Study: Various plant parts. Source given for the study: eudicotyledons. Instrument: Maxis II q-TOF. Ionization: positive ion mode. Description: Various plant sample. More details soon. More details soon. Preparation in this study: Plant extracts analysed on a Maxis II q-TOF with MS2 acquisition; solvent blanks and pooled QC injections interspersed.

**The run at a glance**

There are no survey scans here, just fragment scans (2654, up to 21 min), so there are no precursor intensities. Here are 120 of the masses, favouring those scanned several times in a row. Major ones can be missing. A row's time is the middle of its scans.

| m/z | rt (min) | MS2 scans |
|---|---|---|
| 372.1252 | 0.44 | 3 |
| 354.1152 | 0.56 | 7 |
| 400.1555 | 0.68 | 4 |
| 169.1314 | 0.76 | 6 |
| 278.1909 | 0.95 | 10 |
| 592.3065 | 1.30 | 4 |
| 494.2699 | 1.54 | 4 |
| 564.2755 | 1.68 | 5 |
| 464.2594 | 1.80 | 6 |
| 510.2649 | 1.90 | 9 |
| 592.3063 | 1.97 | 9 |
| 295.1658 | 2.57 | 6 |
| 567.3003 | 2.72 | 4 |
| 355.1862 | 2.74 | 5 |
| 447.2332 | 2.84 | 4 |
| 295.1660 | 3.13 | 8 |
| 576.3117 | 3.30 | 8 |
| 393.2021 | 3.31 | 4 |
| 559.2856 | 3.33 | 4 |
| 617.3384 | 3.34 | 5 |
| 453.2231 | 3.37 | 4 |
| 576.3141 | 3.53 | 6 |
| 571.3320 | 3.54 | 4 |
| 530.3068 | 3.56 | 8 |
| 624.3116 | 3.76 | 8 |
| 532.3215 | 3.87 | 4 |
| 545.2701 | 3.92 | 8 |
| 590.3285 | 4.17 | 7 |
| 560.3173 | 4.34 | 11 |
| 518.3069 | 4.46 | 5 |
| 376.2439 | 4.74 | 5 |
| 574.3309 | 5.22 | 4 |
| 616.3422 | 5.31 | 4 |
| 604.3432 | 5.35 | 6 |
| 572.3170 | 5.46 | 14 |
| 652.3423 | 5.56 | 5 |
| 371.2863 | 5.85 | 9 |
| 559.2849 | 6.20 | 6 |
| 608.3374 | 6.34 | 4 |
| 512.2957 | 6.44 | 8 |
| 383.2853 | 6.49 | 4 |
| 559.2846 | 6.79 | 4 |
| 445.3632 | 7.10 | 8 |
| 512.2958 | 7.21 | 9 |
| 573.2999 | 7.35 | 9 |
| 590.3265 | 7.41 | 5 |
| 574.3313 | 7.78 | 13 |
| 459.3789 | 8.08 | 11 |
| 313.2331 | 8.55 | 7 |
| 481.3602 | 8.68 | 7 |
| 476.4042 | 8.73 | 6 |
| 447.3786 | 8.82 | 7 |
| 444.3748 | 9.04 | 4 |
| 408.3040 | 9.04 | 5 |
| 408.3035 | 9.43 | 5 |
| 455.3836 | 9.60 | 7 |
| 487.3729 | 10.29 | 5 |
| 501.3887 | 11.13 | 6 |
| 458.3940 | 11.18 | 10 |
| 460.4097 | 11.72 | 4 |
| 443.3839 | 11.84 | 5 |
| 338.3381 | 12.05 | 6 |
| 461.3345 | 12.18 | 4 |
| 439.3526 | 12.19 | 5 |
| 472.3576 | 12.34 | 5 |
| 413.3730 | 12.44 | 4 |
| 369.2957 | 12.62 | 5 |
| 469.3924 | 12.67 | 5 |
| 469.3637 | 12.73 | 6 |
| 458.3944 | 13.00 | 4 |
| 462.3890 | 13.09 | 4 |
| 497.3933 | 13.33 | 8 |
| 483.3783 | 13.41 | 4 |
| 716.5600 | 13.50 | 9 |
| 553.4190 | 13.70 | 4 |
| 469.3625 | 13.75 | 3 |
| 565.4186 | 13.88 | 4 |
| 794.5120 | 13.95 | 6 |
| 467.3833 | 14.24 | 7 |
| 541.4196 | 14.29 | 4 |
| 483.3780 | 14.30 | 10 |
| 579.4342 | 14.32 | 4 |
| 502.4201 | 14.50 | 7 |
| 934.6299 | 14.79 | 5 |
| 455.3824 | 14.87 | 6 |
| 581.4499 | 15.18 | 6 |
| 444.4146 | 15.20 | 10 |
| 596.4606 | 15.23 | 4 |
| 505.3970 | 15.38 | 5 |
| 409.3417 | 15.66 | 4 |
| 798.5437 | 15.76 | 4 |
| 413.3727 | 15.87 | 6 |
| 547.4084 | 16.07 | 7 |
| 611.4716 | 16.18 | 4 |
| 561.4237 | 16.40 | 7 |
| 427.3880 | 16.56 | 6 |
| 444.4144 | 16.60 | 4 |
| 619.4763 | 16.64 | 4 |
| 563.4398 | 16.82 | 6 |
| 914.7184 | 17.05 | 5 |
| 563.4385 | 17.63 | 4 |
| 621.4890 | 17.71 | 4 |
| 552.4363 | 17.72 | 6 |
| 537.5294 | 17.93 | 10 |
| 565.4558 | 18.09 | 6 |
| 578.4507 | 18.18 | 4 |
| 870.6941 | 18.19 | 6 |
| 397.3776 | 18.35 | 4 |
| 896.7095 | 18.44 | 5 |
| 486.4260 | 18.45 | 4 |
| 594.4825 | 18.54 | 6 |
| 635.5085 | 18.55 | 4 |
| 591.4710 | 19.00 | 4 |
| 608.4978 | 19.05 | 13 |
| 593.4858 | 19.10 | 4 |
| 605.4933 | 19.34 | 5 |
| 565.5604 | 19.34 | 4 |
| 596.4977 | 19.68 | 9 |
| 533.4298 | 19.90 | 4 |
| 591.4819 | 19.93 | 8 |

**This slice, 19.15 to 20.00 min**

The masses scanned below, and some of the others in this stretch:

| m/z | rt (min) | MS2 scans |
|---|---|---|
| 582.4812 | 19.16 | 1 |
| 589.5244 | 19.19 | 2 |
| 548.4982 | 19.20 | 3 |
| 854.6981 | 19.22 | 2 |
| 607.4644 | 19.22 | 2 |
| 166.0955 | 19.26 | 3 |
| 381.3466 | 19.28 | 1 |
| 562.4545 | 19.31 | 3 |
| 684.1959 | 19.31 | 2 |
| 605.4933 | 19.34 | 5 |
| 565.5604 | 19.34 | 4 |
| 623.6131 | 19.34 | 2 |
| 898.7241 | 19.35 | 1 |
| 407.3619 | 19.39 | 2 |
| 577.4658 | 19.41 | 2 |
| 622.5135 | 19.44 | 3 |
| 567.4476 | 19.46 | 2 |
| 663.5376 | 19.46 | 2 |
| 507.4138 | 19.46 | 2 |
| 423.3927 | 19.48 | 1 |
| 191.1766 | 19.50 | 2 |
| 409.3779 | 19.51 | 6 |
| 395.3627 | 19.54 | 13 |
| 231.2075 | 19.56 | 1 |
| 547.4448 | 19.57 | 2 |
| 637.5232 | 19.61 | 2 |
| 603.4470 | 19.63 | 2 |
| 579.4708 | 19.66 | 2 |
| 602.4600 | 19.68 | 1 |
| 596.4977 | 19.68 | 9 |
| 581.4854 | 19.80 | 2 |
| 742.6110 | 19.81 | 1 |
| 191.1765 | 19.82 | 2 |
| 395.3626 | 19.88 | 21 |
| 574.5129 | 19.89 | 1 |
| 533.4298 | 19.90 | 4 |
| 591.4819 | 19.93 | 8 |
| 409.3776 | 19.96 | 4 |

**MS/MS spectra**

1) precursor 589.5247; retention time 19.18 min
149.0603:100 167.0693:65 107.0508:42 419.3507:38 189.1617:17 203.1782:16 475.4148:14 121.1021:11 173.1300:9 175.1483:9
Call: Best ion formula, uncertain: C37H69N2O3+. Another ion of the same compound would help confirm this.
Assigned peaks: 475.4148 C31H55O3+ (loss of C6H14N2); 419.3507 C27H47O3+ (loss of C10H22N2); 203.1782 C15H23+; 189.1617 C14H21+; 173.1300 C8H17N2O2+; 167.0693 C9H11O3+; 149.0603 C9H9O2+; 107.0508 C7H7O+

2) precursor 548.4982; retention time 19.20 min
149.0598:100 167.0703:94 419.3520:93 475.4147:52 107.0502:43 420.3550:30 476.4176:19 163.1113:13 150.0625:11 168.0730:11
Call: Likely Irganox 1076, CCCCCCCCCCCCCCCCCCOC(=O)CCc1cc(C(C)(C)C)c(O)c(C(C)(C)C)c1 or a close isomer (C35H62O3, [M+NH4]+). Likely class: Fatty Acyls.
Assigned peaks: 475.4147 C31H55O3+ (loss of C4H11N); 419.3520 C27H47O3+ (loss of C8H19N); 167.0703 C9H11O3+; 163.1113 C11H15O+; 149.0598 C9H9O2+; 107.0502 C7H7O+

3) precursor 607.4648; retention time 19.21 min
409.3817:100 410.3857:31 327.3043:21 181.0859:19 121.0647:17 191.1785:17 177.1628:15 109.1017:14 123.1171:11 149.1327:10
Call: Best ion formula, uncertain: C40H63O4+. Another ion of the same compound would help confirm this.
Assigned peaks: 409.3817 C30H49+ (loss of C10H14O4); 327.3043 C24H39+; 181.0859 C10H13O3+; 177.1628 C13H21+; 121.0647 C8H9O+; 109.1017 C8H13+

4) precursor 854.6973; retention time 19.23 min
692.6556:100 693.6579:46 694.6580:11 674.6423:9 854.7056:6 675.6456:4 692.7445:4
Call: Lipid HexCer 44:1;O4 (C50H97NO10, [M+H-H2O]+); chains and positions are not fixed.
Assigned peaks: 854.7056 C50H96NO9+ (precursor); 692.6556 C44H86NO4+ (loss of C6H10O5); 674.6423 C44H84NO3+ (loss of C6H12O6)

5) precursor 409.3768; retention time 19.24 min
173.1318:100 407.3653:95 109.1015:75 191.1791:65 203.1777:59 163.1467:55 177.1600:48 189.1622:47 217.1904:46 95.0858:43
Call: Composition C30H49+; not identified further.
Possible structures (probability): beta-amyrin, CC1(C)CCC2(C)CCC3(C)C(=CCC4C5(C)CCC(O)C(C)(C)C5CCC43C)C2C1 as [M+H-H2O]+ (7%); Dammarenediol II, CC(C)=CCCC(C)(O)C1CCC2(C)C1CCC1C3(C)CCC(O)C(C)(C)C3CCC12C as [M+H-2H2O]+ (6%); other (87%)
Assigned peaks: 203.1777 C15H23+; 189.1622 C14H21+; 173.1318 C13H17+; 109.1015 C8H13+; 95.0858 C7H11+

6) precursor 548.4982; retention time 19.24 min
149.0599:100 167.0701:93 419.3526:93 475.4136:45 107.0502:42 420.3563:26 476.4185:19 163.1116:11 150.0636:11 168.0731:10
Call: Likely Irganox 1076, CCCCCCCCCCCCCCCCCCOC(=O)CCc1cc(C(C)(C)C)c(O)c(C(C)(C)C)c1 or a close isomer (C35H62O3, [M+NH4]+). Likely class: Fatty Acyls.
Assigned peaks: 475.4136 C31H55O3+ (loss of C4H11N); 419.3526 C27H47O3+ (loss of C8H19N); 167.0701 C9H11O3+; 163.1116 C11H15O+; 149.0599 C9H9O2+; 107.0502 C7H7O+

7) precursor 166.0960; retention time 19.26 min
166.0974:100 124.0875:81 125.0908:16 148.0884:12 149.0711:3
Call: Likely formula C8H11N3O ([M+H]+, ion C8H12N3O+). A better scan would help confirm this.
Assigned peaks: 166.0974 C8H12N3O+ (precursor); 148.0884 C8H10N3+ (loss of H2O); 124.0875 C6H10N3+ (loss of C2H2O)

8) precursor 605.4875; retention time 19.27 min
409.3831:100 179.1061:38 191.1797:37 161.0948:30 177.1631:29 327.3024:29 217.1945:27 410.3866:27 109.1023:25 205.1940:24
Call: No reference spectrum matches. Ranked ion formulas (unconfirmed): C41H65O3+ 0.12. Fragments with one fitting formula: 109.1023 C8H13+.

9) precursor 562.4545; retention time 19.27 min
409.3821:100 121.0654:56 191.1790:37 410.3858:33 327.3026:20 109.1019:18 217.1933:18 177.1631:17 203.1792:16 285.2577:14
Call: Best ion formula, uncertain: C38H60NO2+. Likely class: Prenol lipids.
Assigned peaks: 409.3821 C30H49+ (loss of C8H11NO2); 327.3026 C24H39+; 285.2577 C21H33+; 217.1933 C16H25+; 203.1792 C15H23+; 177.1631 C13H21+; 121.0654 C8H9O+; 109.1019 C8H13+

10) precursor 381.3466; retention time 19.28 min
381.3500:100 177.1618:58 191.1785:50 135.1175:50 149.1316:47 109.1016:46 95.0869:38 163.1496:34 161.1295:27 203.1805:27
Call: Possibly a dimer of the ion at 191.1785. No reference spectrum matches. Ranked ion formulas (unconfirmed): C23H45N2O2+ 0.49. Fragments with one fitting formula: 109.1016 C8H13+, 95.0869 C7H11+.

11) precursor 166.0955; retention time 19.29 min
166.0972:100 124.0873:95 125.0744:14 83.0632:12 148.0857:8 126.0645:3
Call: Best ion formula, uncertain: C8H12N3O+. A better scan would help confirm this.
Assigned peaks: 166.0972 C8H12N3O+ (precursor); 148.0857 C8H10N3+ (loss of H2O); 124.0873 C6H10N3+ (loss of C2H2O)

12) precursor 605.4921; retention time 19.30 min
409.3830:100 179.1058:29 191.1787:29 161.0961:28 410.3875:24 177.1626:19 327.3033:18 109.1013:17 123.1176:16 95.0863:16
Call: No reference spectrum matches. Ranked ion formulas (unconfirmed): C41H65O3+ 0.37. Fragments with one fitting formula: 95.0863 C7H11+.

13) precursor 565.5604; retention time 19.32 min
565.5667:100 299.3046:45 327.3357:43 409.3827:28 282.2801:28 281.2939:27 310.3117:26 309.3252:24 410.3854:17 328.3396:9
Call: Tentatively N-[2-(hexadecanoylamino)ethyl]octadecanamide, CCCCCCCCCCCCCCCCCC(=O)NCCNC(=O)CCCCCCCCCCCCCCC or a related isomer (C36H72N2O2, [M+H]+). A better scan would help confirm this.
Assigned peaks: 565.5667 C36H73N2O2+ (precursor); 409.3827 C25H49N2O2+ (loss of C11H24); 327.3357 C20H43N2O+; 310.3117 C20H40NO+; 309.3252 C20H41N2+; 299.3046 C18H39N2O+; 282.2801 C18H36NO+; 281.2939 C18H37N2+

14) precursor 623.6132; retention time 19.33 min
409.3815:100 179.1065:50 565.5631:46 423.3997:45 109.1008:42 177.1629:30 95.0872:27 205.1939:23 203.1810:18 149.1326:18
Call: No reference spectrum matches. No formula scored well. Fragments with one fitting formula: 95.0872 C7H11+.

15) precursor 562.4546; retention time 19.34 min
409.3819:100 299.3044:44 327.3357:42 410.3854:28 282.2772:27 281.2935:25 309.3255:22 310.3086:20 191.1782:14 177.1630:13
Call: Best ion formula, uncertain: C38H60NO2+. A better scan would help confirm this.
Assigned peaks: 409.3819 C30H49+ (loss of C8H11NO2); 310.3086 C20H40NO+; 282.2772 C18H36NO+; 177.1630 C13H21+

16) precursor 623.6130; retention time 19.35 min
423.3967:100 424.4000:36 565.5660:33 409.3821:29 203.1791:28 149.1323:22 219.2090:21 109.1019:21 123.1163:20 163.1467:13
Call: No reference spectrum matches. No formula scored well. Fragments with one fitting formula: 109.1019 C8H13+.

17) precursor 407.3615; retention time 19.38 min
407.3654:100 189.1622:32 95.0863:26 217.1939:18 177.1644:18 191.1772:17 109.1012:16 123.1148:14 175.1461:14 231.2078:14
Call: Composition C30H47+; not identified further.
Possible structures for C30H50O2 [M+H-2H2O]+ (probability): Betulin, C=C(C)C1CCC2(CO)CCC3(C)C(CCC4C5(C)CCC(O)C(C)(C)C5CCC43C)C12 (13%); other (87%)
Assigned peaks: 407.3654 C30H47+ (precursor); 231.2078 C17H27+ (loss of C13H20); 217.1939 C16H25+ (loss of C14H22); 189.1622 C14H21+; 177.1644 C13H21+; 109.1012 C8H13+; 95.0863 C7H11+

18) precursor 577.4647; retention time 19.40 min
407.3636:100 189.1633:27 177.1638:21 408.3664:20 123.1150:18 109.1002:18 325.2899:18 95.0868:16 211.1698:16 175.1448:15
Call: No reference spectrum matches. No formula scored well. Fragments with one fitting formula: 95.0868 C7H11+.

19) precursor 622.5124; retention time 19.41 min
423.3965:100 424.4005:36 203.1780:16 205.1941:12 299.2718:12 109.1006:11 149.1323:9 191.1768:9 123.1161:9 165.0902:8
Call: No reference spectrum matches. Ranked ion formulas (unconfirmed): C36H68N3O5+ 0.09.

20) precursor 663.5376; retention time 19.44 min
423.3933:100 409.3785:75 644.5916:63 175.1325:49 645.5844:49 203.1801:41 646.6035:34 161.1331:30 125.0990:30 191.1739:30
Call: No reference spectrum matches. No formula scored well.

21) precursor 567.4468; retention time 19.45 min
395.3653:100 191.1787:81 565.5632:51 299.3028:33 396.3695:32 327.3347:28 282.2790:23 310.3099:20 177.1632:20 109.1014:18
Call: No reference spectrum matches. No formula scored well.

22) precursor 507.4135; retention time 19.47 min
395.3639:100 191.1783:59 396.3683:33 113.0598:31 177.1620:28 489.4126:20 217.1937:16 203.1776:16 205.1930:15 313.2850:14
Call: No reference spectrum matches. Ranked ion formulas (unconfirmed): C30H55N2O4+ 0.35; C33H56NaO2+ 0.09.

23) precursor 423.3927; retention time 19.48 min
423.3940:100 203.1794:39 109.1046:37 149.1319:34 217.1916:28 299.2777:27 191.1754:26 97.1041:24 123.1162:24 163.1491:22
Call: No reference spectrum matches. No formula scored well.

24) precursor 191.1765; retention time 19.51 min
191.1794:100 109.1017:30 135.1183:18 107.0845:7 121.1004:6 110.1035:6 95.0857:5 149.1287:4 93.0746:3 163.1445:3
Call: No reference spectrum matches. No formula scored well.

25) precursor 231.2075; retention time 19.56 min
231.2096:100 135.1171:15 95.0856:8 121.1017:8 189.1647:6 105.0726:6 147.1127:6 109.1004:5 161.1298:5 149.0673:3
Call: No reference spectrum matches. Ranked ion formulas (unconfirmed): C12H27N2O2+ 0.10.

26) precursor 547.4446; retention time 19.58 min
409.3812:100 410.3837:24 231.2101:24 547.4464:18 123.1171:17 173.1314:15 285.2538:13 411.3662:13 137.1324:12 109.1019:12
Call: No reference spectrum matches. Ranked ion formulas (unconfirmed): C33H59N2O4+ 0.22. Fragments with one fitting formula: 109.1019 C8H13+.

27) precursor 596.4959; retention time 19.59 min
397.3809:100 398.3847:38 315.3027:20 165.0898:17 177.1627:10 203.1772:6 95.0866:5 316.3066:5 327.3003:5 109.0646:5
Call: Best ion formula, uncertain: C39H66NO3+. A better scan would help confirm this.
Assigned peaks: 397.3809 C29H49+ (loss of C10H17NO3); 327.3003 C24H39+; 315.3027 C23H39+; 203.1772 C15H23+; 177.1627 C13H21+; 165.0898 C10H13O2+; 109.0646 C7H9O+; 95.0866 C7H11+

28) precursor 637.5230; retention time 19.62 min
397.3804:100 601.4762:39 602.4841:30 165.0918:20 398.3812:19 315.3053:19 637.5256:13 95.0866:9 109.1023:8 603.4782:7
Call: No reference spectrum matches. No formula scored well. Mass differences fit H2O + NH3 to 602.4841. Fragments with one fitting formula: 109.1023 C8H13+, 95.0866 C7H11+.

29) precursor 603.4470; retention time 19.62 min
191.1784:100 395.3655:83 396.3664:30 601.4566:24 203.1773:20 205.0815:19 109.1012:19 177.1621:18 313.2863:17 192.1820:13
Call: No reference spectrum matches. No formula scored well.

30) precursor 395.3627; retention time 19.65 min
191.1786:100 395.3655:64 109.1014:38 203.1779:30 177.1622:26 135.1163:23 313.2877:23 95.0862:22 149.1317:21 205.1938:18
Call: Composition C29H47+; not identified further. A better scan would help confirm this.
Assigned peaks: 395.3655 C29H47+ (precursor); 313.2877 C23H37+ (loss of C6H10); 205.1938 C15H25+ (loss of C14H22); 203.1779 C15H23+ (loss of C14H24); 177.1622 C13H21+; 109.1014 C8H13+; 95.0862 C7H11+

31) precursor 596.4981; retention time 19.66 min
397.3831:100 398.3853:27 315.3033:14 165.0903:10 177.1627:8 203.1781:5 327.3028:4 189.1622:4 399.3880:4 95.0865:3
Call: Likely formula C39H62O3 ([M+NH4]+, ion C39H66NO3+). A better scan would help confirm this.
Assigned peaks: 397.3831 C29H49+ (loss of C10H17NO3); 327.3028 C24H39+; 315.3033 C23H39+; 203.1781 C15H23+; 177.1627 C13H21+; 165.0903 C10H13O2+

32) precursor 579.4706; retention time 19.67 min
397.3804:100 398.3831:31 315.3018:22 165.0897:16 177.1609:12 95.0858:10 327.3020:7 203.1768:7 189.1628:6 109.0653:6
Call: Comes out with scan 31, and the two masses fit one molecule, C39H62O3, as [M+NH4]+ there and [M+H]+ here. So this ion is probably C39H63O3+.
Assigned peaks: 397.3804 C29H49+ (loss of C10H14O3); 327.3020 C24H39+; 315.3018 C23H39+; 203.1768 C15H23+; 189.1628 C14H21+; 165.0897 C10H13O2+; 109.0653 C7H9O+; 95.0858 C7H11+

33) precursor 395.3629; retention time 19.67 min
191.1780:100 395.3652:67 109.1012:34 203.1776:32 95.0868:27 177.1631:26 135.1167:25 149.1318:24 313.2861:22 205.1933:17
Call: Best ion formula, uncertain: C29H47+. A better scan would help confirm this.
Assigned peaks: 395.3652 C29H47+ (precursor); 313.2861 C23H37+ (loss of C6H10); 205.1933 C15H25+ (loss of C14H22); 203.1776 C15H23+ (loss of C14H24); 177.1631 C13H21+; 109.1012 C8H13+; 95.0868 C7H11+

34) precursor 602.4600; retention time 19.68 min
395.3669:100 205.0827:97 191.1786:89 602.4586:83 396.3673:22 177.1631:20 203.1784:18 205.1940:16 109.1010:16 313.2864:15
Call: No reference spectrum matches. No formula scored well.

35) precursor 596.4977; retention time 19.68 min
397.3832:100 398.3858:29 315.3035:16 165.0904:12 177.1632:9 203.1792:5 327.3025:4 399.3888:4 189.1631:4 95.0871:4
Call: Best ion formula, uncertain: C39H66NO3+. A better scan would help confirm this.
Assigned peaks: 397.3832 C29H49+ (loss of C10H17NO3); 327.3025 C24H39+; 315.3035 C23H39+; 203.1792 C15H23+; 189.1631 C14H21+; 177.1632 C13H21+; 165.0904 C10H13O2+

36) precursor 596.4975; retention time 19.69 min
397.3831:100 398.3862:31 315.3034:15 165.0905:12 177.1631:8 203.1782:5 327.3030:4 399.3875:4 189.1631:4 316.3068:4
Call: Best ion formula, uncertain: C39H66NO3+. A better scan would help confirm this.
Assigned peaks: 397.3831 C29H49+ (loss of C10H17NO3); 327.3030 C24H39+; 315.3034 C23H39+; 203.1782 C15H23+; 189.1631 C14H21+; 177.1631 C13H21+; 165.0905 C10H13O2+

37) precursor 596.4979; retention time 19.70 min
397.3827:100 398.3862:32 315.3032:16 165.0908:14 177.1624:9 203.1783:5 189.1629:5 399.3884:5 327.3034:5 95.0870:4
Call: Best ion formula, uncertain: C39H66NO3+. A better scan would help confirm this.
Assigned peaks: 397.3827 C29H49+ (loss of C10H17NO3); 327.3034 C24H39+; 315.3032 C23H39+; 203.1783 C15H23+; 189.1629 C14H21+; 177.1624 C13H21+; 165.0908 C10H13O2+; 95.0870 C7H11+

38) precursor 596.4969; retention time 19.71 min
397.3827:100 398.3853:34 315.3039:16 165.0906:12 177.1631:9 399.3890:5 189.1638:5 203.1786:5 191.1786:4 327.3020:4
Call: Best ion formula, uncertain: C39H66NO3+. A better scan would help confirm this.
Assigned peaks: 397.3827 C29H49+ (loss of C10H17NO3); 315.3039 C23H39+; 203.1786 C15H23+; 189.1638 C14H21+; 177.1631 C13H21+; 165.0906 C10H13O2+

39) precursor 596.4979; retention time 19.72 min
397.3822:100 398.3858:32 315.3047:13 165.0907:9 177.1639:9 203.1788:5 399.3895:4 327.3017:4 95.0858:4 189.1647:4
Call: Best ion formula, uncertain: C39H66NO3+. A better scan would help confirm this.
Assigned peaks: 397.3822 C29H49+ (loss of C10H17NO3); 327.3017 C24H39+; 315.3047 C23H39+; 203.1788 C15H23+; 177.1639 C13H21+; 165.0907 C10H13O2+

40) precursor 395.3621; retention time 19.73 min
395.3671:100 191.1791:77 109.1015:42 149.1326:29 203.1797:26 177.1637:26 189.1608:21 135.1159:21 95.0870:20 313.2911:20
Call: Best ion formula, uncertain: C29H47+. A better scan would help confirm this.
Assigned peaks: 395.3671 C29H47+ (precursor); 313.2911 C23H37+ (loss of C6H10); 203.1797 C15H23+ (loss of C14H24); 177.1637 C13H21+; 109.1015 C8H13+; 95.0870 C7H11+

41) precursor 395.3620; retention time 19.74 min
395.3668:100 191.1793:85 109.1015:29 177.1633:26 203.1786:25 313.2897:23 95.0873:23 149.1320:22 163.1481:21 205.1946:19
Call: Best ion formula, uncertain: C29H47+. A better scan would help confirm this.
Assigned peaks: 395.3668 C29H47+ (precursor); 313.2897 C23H37+ (loss of C6H10); 205.1946 C15H25+ (loss of C14H22); 203.1786 C15H23+ (loss of C14H24); 177.1633 C13H21+; 109.1015 C8H13+

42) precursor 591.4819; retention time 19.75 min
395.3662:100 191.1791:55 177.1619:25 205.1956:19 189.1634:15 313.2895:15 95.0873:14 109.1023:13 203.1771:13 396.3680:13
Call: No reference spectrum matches. No formula scored well. Fragments with one fitting formula: 109.1023 C8H13+.

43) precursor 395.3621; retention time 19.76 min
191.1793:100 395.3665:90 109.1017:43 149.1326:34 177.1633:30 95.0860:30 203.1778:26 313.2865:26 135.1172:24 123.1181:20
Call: Best ion formula, uncertain: C29H47+. A better scan would help confirm this.
Assigned peaks: 395.3665 C29H47+ (precursor); 313.2865 C23H37+ (loss of C6H10); 203.1778 C15H23+ (loss of C14H24); 177.1633 C13H21+; 109.1017 C8H13+; 95.0860 C7H11+

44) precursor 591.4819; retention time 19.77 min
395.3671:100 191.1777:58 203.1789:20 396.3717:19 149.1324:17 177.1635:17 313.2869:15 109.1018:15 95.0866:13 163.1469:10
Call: Best ion formula, uncertain: C38H64NaO3+. Another ion of the same compound would help confirm this.
Assigned peaks: 177.1635 C13H21+; 109.1018 C8H13+; 95.0866 C7H11+

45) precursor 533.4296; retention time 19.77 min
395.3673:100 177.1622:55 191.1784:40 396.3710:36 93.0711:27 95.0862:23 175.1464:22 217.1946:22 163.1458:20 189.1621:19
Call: Best ion formula, uncertain: C32H62KO3+. Another ion of the same compound would help confirm this.
Assigned peaks: 217.1946 C16H25+; 189.1621 C14H21+; 177.1622 C13H21+; 95.0862 C7H11+; 93.0711 C7H9+

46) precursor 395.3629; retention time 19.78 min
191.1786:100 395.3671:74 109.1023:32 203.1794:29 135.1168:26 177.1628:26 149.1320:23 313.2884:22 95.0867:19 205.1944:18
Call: Best ion formula, uncertain: C29H47+. A better scan would help confirm this.
Assigned peaks: 395.3671 C29H47+ (precursor); 313.2884 C23H37+ (loss of C6H10); 205.1944 C15H25+ (loss of C14H22); 203.1794 C15H23+ (loss of C14H24); 177.1628 C13H21+; 109.1023 C8H13+; 95.0867 C7H11+

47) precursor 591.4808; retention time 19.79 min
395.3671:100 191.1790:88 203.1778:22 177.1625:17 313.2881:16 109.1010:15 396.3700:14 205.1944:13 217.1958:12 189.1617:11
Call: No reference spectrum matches. Ranked ion formulas (unconfirmed): C40H63O3+ 0.22.

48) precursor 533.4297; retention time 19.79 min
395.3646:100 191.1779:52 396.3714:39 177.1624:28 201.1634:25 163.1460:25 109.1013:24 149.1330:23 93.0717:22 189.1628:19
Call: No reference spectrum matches. Ranked ion formulas (unconfirmed): C32H57N2O4+ 0.34; C37H57O2+ 0.09.

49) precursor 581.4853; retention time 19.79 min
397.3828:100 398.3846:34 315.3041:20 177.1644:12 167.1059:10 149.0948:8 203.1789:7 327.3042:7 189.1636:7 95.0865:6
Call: Best ion formula, uncertain: C39H65O3+. Another ion of the same compound would help confirm this.
Assigned peaks: 397.3828 C29H49+ (loss of C10H16O3); 327.3042 C24H39+; 315.3041 C23H39+; 203.1789 C15H23+; 189.1636 C14H21+; 177.1644 C13H21+; 167.1059 C10H15O2+; 149.0948 C10H13O+; 95.0865 C7H11+

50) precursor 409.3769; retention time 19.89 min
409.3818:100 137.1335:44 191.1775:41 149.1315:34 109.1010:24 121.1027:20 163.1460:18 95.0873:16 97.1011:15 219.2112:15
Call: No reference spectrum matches. Ranked ion formulas (unconfirmed): C25H49N2O2+ 0.24. Fragments with one fitting formula: 137.1335 C10H17+, 97.1011 C7H13+.

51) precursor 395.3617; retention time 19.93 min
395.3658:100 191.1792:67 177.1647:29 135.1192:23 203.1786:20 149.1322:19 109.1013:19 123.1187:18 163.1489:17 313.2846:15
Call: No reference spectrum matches. No formula scored well.

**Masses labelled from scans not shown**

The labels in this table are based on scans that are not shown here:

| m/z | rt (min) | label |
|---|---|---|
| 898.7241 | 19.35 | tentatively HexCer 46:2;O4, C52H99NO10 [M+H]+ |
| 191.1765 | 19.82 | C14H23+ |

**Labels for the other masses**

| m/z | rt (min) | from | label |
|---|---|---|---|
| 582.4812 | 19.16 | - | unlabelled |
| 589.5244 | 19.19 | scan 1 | tentatively C37H69N2O3+ |
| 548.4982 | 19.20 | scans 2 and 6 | likely Irganox 1076 or an isomer, C35H62O3 [M+NH4]+, usually a lab contaminant |
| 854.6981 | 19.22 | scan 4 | HexCer 44:1;O4, C50H97NO10 [M+H-H2O]+ |
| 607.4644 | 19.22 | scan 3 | tentatively C40H63O4+ |
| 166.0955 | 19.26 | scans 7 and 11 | probably C8H11N3O [M+H]+ |
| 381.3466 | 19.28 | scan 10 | unlabelled |
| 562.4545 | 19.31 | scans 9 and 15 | tentatively C38H60NO2+ |
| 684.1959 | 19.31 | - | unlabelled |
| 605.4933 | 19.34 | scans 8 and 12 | unlabelled |
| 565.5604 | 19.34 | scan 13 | tentatively N-[2-(hexadecanoylamino)ethyl]octadecanamide or an isomer, C36H72N2O2 [M+H]+, usually a lab contaminant |
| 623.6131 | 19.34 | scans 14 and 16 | unlabelled |
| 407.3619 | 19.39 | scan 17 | C30H47+ |
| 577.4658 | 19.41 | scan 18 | unlabelled |
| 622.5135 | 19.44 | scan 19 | unlabelled |
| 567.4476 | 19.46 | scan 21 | unlabelled |
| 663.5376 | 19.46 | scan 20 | unlabelled |
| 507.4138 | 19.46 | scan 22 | unlabelled |
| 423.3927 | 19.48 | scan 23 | unlabelled |
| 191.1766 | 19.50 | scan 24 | unlabelled |
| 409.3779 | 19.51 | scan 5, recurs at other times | C30H49+ (perhaps background, or a peak's tail) |
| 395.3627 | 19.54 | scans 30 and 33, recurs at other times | probably C29H47+ (perhaps background, or a peak's tail) |
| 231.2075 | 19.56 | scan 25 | unlabelled |
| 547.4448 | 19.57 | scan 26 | unlabelled |
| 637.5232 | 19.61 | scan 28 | unlabelled |
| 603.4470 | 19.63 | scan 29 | unlabelled |
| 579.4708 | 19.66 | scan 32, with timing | probably [M+H]+ of the molecule that gives 596.4977 (C39H62O3) |
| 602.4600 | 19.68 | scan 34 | unlabelled |
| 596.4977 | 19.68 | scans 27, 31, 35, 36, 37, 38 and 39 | probably C39H62O3 [M+NH4]+ |
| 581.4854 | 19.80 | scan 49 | tentatively C39H65O3+ |
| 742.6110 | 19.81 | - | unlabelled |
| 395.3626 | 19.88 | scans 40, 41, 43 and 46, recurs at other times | tentatively C29H47+ (perhaps background, or a peak's tail) |
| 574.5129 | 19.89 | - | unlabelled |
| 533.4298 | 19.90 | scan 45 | tentatively C32H62KO3+ |
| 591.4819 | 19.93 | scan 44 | tentatively C38H64NaO3+ |
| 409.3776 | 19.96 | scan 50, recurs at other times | unlabelled (perhaps background, or a peak's tail) |

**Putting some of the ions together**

- At 19.68 min, 2 masses probably come from one molecule, C39H62O3: 596.4977 [M+NH4]+ and 579.4708 [M+H]+.